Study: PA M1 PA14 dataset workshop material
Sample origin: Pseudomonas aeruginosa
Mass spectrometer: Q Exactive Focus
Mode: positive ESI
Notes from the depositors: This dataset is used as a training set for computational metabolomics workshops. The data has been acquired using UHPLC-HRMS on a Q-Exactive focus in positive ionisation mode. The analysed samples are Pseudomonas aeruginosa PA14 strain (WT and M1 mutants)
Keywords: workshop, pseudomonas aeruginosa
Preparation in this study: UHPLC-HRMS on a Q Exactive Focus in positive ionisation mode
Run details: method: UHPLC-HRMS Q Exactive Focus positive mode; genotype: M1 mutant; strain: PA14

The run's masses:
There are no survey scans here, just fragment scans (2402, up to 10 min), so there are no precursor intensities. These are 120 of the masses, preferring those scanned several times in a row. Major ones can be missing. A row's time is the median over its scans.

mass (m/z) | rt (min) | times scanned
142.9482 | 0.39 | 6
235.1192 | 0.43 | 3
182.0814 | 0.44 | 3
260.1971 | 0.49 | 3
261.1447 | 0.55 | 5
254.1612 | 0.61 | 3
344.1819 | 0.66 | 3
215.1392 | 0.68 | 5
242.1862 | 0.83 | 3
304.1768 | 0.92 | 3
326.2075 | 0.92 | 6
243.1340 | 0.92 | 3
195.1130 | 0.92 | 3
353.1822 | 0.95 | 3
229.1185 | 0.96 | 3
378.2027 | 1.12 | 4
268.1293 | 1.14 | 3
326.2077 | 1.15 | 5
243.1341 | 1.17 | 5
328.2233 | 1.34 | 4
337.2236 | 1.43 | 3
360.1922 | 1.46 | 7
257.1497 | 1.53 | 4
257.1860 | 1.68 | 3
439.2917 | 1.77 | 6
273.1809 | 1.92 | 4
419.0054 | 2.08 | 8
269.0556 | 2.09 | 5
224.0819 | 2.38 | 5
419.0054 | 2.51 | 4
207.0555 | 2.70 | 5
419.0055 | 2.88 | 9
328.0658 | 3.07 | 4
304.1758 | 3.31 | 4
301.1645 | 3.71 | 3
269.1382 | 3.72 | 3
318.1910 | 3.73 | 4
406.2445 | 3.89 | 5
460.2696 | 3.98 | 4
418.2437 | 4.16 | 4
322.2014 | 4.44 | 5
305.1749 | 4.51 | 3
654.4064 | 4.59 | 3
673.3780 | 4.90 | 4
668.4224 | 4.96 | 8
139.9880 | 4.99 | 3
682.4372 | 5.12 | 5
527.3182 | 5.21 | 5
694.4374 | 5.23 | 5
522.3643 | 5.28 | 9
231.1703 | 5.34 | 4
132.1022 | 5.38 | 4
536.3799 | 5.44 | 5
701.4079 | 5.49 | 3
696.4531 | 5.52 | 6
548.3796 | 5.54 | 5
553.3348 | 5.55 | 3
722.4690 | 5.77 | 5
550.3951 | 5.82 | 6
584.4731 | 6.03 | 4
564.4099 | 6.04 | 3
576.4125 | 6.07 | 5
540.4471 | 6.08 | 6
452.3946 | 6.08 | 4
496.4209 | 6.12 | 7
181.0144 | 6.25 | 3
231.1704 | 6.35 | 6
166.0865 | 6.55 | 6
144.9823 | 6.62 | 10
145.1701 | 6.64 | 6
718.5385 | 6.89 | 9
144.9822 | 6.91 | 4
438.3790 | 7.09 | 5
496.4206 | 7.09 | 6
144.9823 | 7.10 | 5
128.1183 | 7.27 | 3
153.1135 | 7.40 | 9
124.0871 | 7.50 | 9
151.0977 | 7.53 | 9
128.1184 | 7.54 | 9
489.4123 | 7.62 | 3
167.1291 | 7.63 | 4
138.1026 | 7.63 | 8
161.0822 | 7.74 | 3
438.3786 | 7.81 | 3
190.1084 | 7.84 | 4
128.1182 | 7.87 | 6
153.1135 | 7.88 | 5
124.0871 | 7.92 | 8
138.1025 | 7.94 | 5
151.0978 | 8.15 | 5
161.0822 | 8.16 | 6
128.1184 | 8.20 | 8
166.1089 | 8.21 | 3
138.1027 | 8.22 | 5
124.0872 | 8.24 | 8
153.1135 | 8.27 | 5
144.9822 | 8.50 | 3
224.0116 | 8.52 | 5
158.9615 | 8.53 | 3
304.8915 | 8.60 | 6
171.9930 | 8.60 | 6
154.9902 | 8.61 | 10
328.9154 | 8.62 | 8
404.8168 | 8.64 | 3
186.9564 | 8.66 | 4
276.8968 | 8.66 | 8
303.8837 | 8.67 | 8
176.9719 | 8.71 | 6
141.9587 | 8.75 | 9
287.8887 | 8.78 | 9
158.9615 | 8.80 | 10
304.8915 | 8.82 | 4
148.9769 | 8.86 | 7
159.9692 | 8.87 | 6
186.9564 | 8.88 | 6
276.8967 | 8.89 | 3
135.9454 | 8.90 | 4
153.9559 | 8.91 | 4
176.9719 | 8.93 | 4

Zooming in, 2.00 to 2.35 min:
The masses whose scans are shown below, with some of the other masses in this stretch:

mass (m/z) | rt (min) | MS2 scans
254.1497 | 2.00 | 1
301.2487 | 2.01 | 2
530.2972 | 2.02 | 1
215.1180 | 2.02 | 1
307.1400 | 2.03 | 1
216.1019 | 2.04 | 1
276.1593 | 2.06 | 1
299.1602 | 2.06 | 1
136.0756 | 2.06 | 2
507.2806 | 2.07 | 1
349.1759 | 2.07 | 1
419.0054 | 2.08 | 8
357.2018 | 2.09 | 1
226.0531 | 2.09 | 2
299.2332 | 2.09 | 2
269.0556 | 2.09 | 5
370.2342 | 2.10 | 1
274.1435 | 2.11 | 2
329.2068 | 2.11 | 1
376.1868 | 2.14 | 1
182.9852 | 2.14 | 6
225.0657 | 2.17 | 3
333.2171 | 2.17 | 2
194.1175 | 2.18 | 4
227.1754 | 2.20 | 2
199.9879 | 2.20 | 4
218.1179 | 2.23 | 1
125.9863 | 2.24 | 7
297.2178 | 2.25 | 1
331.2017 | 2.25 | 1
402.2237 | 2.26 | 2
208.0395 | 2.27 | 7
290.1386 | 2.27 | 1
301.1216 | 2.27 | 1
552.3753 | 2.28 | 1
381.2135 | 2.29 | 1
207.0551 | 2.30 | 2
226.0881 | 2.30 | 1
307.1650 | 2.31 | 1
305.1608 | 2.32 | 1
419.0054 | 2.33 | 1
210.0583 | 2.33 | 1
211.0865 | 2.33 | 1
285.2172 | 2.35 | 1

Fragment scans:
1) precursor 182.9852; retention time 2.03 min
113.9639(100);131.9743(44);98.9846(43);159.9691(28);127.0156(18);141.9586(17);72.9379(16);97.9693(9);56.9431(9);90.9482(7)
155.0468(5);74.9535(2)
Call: Likely inorganic or metal-containing ion.

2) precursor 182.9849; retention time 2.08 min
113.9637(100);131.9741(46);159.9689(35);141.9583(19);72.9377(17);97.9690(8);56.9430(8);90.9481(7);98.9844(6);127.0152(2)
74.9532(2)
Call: Likely inorganic or metal-containing ion.

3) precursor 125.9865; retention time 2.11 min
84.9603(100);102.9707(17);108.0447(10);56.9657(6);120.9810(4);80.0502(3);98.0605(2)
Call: Likely calcium adduct ion: CaC3H4NO2+.

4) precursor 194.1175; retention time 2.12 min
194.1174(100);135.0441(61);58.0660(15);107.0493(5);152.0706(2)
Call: [M]+ of C11H16NO2; best candidate, uncertain: (4-carboxyphenyl)methyl-trimethylazanium, C[N+](C)(C)Cc1ccc(C(=O)O)cc1.
Annotated peaks:
- 194.1174 precursor
- 135.0441 C8H7O2+ (C3H9N lost)
- 107.0493 C7H7O+ (C4H9NO lost)
- 58.0660 C3H8N+
Structure candidates for C11H16NO2 [M]+, most likely first:
- (4-carboxyphenyl)methyl-trimethylazanium, C[N+](C)(C)Cc1ccc(C(=O)O)cc1 0.58
- (3-carboxyphenyl)methyl-trimethylazanium, C[N+](C)(C)Cc1cccc(C(=O)O)c1 0.06
- other 0.36

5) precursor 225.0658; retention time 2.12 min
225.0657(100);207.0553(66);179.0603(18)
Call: [M+H]+ of C13H8N2O2, probably phenazine-1-carboxylic acid, O=C(O)c1cccc2nc3ccccc3nc12. Likely class: Diazanaphthalenes.
Annotated peaks:
- 225.0657 precursor
- 207.0553 C13H7N2O+ (H2O lost)
- 179.0603 C12H7N2+ (CH2O2 lost)
Structure candidates for C13H8N2O2 [M+H]+, most likely first:
- phenazine-1-carboxylic acid, O=C(O)c1cccc2nc3ccccc3nc12 0.90
- other 0.10

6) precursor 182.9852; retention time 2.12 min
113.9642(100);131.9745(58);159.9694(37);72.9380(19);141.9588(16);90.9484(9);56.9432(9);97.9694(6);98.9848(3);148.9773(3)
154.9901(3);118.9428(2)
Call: Likely inorganic or metal-containing ion.

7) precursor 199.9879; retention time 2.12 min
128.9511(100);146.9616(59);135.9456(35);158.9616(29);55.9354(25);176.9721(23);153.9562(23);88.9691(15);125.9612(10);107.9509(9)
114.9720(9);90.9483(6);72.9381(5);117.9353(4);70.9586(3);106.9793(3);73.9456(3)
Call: Likely inorganic or metal-containing ion.

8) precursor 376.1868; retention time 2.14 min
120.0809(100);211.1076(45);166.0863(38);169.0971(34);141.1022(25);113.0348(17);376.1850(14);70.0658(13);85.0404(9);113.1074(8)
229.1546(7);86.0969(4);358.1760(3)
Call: Likely formula C19H25N3O5 ([M+H]+, ion C19H26N3O5+).
Annotated peaks:
- 376.1850 precursor
- 229.1546 C11H21N2O3+
- 211.1076 C10H15N2O3+
- 169.0971 C8H13N2O2+
- 166.0863 C9H12NO2+
- 141.1022 C7H13N2O+
- 120.0809 C8H10N+
- 113.1074 C6H13N2+
- 113.0348 C4H5N2O2+
- 85.0404 C3H5N2O+
- 70.0658 C4H8N+
Structure candidates for C19H25N3O5 [M+H]+, most likely first:
- CC(C)CC1NC(=O)C(CC(=O)NC(Cc2ccccc2)C(=O)O)NC1=O (in silico) 0.22
- other 0.78

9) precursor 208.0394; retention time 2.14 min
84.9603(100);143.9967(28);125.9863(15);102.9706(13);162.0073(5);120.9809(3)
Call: Likely calcium adduct ion: CaC7H10N3O2+.

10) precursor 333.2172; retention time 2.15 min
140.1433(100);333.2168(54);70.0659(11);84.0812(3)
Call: Tentatively CCCCCN1CCCC1C(=O)NC(Cc1ccccc1)C(=O)O or a related isomer (C19H28N2O3, [M+H]+).
Annotated peaks:
- 333.2168 precursor
- 140.1433 C9H18N+
- 70.0659 C4H8N+

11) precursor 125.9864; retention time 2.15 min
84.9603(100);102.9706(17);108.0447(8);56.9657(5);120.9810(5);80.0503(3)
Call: Likely calcium adduct ion: CaC3H4NO2+.

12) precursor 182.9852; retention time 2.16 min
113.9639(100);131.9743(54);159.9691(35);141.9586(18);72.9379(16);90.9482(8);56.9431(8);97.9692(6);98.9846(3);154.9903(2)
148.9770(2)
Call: Likely inorganic or metal-containing ion.

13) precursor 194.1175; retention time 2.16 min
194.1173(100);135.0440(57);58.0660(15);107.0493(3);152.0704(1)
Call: [M]+ of C11H16NO2; best candidate, uncertain: (4-carboxyphenyl)methyl-trimethylazanium, C[N+](C)(C)Cc1ccc(C(=O)O)cc1.
Annotated peaks:
- 194.1173 precursor
- 135.0440 C8H7O2+ (C3H9N lost)
- 107.0493 C7H7O+ (C4H9NO lost)
- 58.0660 C3H8N+
Structure candidates for C11H16NO2 [M]+, most likely first:
- (4-carboxyphenyl)methyl-trimethylazanium, C[N+](C)(C)Cc1ccc(C(=O)O)cc1 0.58
- (3-carboxyphenyl)methyl-trimethylazanium, C[N+](C)(C)Cc1cccc(C(=O)O)c1 0.06
- other 0.36

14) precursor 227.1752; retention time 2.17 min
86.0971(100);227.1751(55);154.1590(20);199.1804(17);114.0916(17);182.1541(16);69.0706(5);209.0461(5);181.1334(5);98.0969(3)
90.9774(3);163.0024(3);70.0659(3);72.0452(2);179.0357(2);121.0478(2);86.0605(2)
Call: Ion formula C12H23N2O2+; adduct and structure open. Likely class: Carboxylic acids and derivatives.
Annotated peaks:
- 227.1751 precursor
- 199.1804 C11H23N2O+ (CO lost)
- 182.1541 C11H20NO+ (CH3NO lost)
- 181.1334 C10H17N2O+ (C2H6O lost)
- 154.1590 C10H20N+ (C2H3NO2 lost)
- 114.0916 C6H12NO+
- 86.0971 C5H12N+
- 69.0706 C5H9+

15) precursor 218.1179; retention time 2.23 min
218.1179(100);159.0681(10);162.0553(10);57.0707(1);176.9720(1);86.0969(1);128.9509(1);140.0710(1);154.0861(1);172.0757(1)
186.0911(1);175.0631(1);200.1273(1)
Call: Likely formula C13H15NO2 ([M+H]+, ion C13H16NO2+). Likely class: Quinolines and derivatives.
Annotated peaks:
- 218.1179 precursor
- 186.0911 C12H12NO+ (CH4O lost)
- 172.0757 C11H10NO+ (C2H6O lost)
- 162.0553 C9H8NO2+ (C4H8 lost)
- 159.0681 C10H9NO+•
- 154.0861 C8H12NO2+ (C5H4 lost)
- 140.0710 C7H10NO2+ (C6H6 lost)
- 86.0969 C5H12N+
- 57.0707 C4H9+
Structure candidates for C13H15NO2 [M+H]+, most likely first:
- 2-butyl-1-hydroxyquinolin-4-one, CCCCc1cc(=O)c2ccccc2n1O 0.10
- CC(C)Cc1cc(=O)c2ccccc2n1O (in silico) 0.07
- other 0.83

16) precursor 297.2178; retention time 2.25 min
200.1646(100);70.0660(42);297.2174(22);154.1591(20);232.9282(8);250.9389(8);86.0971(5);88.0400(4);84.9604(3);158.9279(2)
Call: Ion formula C16H29N2O3+; adduct and structure open. Likely class: Carboxylic acids and derivatives.
Annotated peaks:
- 297.2174 precursor
- 200.1646 C11H22NO2+ (C5H7NO lost)
- 154.1591 C10H20N+
- 88.0400 C3H6NO2+
- 86.0971 C5H12N+
- 70.0660 C4H8N+

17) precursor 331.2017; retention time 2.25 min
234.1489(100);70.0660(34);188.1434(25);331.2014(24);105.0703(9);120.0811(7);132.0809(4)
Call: Ion formula C19H27N2O3+; adduct and structure open. Likely class: Carboxylic acids and derivatives.
Annotated peaks:
- 331.2014 precursor
- 234.1489 C14H20NO2+ (C5H7NO lost)
- 188.1434 C13H18N+
- 132.0809 C9H10N+
- 120.0811 C8H10N+
- 105.0703 C8H9+
- 70.0660 C4H8N+

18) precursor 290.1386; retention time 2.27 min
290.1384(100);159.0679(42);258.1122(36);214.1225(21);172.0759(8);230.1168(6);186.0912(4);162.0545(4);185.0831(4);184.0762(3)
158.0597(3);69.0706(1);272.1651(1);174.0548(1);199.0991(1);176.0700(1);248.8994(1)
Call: Ion formula C16H20NO4+; adduct and structure open.
Annotated peaks:
- 290.1384 precursor
- 258.1122 C15H16NO3+ (CH4O lost)
- 214.1225 C14H16NO+ (C2H4O3 lost)
- 186.0912 C12H12NO+
- 184.0762 C12H10NO+
- 172.0759 C11H10NO+
- 162.0545 C9H8NO2+
- 159.0679 C10H9NO+•
- 158.0597 C10H8NO+

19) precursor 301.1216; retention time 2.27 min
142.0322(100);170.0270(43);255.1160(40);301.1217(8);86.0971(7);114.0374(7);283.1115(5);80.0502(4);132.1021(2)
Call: Likely formula C13H20N2O4S ([M+H]+, ion C13H21N2O4S+). Likely class: Carboxylic acids and derivatives.
Annotated peaks:
- 301.1217 precursor
- 283.1115 C13H19N2O3S+ (H2O lost)
- 255.1160 C12H19N2O2S+ (CH2O2 lost)
- 170.0270 C7H8NO2S+
- 142.0322 C6H8NOS+
- 114.0374 C5H8NS+
- 86.0971 C5H12N+

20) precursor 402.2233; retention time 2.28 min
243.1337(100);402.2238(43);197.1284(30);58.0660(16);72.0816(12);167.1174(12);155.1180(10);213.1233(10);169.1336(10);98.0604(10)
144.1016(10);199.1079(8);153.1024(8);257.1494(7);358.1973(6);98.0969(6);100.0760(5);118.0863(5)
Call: Likely formula C18H31N3O7 ([M+H]+, ion C18H32N3O7+). Likely class: Carboxylic acids and derivatives.
Annotated peaks:
- 402.2238 precursor
- 358.1973 C16H28N3O6+ (C2H4O lost)
- 257.1494 C12H21N2O4+
- 243.1337 C11H19N2O4+
- 213.1233 C10H17N2O3+
- 199.1079 C9H15N2O3+
- 197.1284 C10H17N2O2+
- 169.1336 C9H17N2O+
- 167.1174 C9H15N2O+
- 155.1180 C8H15N2O+
- 153.1024 C8H13N2O+
- 144.1016 C7H14NO2+
- 118.0863 C5H12NO2+
- 100.0760 C5H10NO+
- 98.0969 C6H12N+
- 98.0604 C5H8NO+
- 72.0816 C4H10N+
- 58.0660 C3H8N+

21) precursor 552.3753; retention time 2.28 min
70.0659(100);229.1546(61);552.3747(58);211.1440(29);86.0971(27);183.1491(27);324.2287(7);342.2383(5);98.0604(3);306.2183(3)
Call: Likely formula C28H49N5O6 ([M+H]+, ion C28H50N5O6+). Likely class: Carboxylic acids and derivatives.
Annotated peaks:
- 552.3747 precursor
- 342.2383 C17H32N3O4+
- 324.2287 C17H30N3O3+
- 229.1546 C11H21N2O3+
- 211.1440 C11H19N2O2+
- 183.1491 C10H19N2O+
- 86.0971 C5H12N+
- 70.0659 C4H8N+
Structure candidates for C28H49N5O6 [M+H]+, most likely first:
- CC(C)CC(N)C(=O)N1CCCC1C(=O)NC(CC(C)C)C(=O)N1CCCC1C(=O)NC(CC(C)C)C(=O)O 0.22
- CCC(C)C(N)C(=O)N1CCCC1C(=O)NC(C(=O)N1CCCC1C(=O)NC(C(=O)O)C(C)CC)C(C)CC (in silico) 0.14
- other 0.64

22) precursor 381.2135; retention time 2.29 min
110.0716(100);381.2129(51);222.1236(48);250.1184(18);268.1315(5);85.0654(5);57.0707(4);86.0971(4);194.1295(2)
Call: Likely formula C18H28N4O5 ([M+H]+, ion C18H29N4O5+).
Annotated peaks:
- 381.2129 precursor
- 250.1184 C12H16N3O3+
- 222.1236 C11H16N3O2+
- 110.0716 C5H8N3+
- 85.0654 C5H9O+
- 57.0707 C4H9+

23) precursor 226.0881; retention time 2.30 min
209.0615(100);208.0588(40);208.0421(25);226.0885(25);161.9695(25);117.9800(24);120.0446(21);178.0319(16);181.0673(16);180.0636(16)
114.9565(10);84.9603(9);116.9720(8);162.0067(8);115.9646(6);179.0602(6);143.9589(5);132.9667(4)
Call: Neutral losses: NH3 to 209.0615, CH3NO to 181.0673.

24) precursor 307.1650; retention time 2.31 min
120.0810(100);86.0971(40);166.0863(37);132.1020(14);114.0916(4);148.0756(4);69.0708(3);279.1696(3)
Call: Likely formula C16H22N2O4 ([M+H]+, ion C16H23N2O4+).
Annotated peaks:
- 166.0863 C9H12NO2+
- 132.1020 C6H14NO2+
- 120.0810 C8H10N+
- 86.0971 C5H12N+

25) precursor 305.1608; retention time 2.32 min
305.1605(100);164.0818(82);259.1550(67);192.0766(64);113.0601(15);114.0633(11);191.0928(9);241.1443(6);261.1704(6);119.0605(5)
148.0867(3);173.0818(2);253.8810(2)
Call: Tentative composition C15H21N4O3+.
Annotated peaks:
- 305.1605 precursor
- 259.1550 C14H19N4O+ (CH2O2 lost)
- 241.1443 C14H17N4+ (CH2O2 + H2O lost)
- 192.0766 C9H10N3O2+
- 191.0928 C9H11N4O+
- 164.0818 C8H10N3O+
- 148.0867 C8H10N3+
- 119.0605 C7H7N2+
- 113.0601 C6H9O2+

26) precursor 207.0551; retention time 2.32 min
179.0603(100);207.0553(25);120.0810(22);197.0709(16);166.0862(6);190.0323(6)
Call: [M+H-H2O]+ of C13H8N2O2: phenazine-1-carboxylic acid, O=C(O)c1cccc2nc3ccccc3nc12.
Annotated peaks:
- 207.0553 precursor
- 179.0603 C12H7N2+ (CO lost)
Structure candidates for C13H8N2O2 [M+H-H2O]+, most likely first:
- phenazine-1-carboxylic acid, O=C(O)c1cccc2nc3ccccc3nc12 0.94
- other 0.06

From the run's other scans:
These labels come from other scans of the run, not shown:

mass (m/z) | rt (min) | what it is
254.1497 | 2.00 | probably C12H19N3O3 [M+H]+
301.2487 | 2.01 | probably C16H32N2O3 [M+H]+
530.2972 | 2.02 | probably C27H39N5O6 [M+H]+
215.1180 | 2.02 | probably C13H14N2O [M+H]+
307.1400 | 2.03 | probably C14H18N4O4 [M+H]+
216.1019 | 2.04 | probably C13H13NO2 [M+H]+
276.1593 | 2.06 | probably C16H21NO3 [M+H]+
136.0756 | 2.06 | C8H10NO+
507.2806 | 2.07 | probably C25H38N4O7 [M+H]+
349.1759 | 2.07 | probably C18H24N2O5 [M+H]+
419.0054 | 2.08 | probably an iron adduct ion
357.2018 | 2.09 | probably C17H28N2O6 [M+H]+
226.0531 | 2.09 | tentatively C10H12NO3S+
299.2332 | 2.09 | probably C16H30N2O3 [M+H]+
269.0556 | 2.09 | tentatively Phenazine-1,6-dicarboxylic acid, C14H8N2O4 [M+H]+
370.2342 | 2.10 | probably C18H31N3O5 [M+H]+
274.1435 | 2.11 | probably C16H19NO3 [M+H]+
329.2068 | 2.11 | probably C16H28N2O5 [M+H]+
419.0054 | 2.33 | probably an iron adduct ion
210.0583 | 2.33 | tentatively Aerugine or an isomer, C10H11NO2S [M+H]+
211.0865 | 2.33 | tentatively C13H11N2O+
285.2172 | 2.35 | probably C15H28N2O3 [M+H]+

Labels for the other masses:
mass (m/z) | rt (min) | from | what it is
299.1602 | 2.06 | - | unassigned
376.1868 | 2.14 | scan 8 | probably C19H25N3O5 [M+H]+
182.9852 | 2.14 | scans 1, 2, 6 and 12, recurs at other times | probably an inorganic or metal-containing ion (perhaps background, or a peak's tail)
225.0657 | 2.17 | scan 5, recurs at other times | likely phenazine-1-carboxylic acid, C13H8N2O2 [M+H]+ (perhaps background, or a peak's tail)
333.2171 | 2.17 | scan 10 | tentatively CCCCCN1CCCC1C(=O)NC(Cc1ccccc1)C(=O)O or an isomer, C19H28N2O3 [M+H]+
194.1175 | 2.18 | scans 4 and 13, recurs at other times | tentatively (4-carboxyphenyl)methyl-trimethylazanium, C11H16NO2 [M]+, usually a lab contaminant (perhaps background, or a peak's tail)
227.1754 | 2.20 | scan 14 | C12H23N2O2+
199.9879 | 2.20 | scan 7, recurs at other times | probably an inorganic or metal-containing ion (perhaps background, or a peak's tail)
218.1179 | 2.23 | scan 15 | probably C13H15NO2 [M+H]+
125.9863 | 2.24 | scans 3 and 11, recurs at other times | probably a calcium adduct ion (perhaps background, or a peak's tail)
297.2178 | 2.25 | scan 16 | C16H29N2O3+
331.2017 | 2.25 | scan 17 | C19H27N2O3+
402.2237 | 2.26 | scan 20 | probably C18H31N3O7 [M+H]+
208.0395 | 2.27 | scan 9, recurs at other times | probably a calcium adduct ion (perhaps background, or a peak's tail)
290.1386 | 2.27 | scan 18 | C16H20NO4+
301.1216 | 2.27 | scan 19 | probably C13H20N2O4S [M+H]+
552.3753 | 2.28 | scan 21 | probably C28H49N5O6 [M+H]+
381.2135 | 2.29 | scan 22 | probably C18H28N4O5 [M+H]+
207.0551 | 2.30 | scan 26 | phenazine-1-carboxylic acid, C13H8N2O2 [M+H-H2O]+
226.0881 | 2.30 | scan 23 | unassigned
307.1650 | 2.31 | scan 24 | probably C16H22N2O4 [M+H]+
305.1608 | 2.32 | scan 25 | tentatively C15H21N4O3+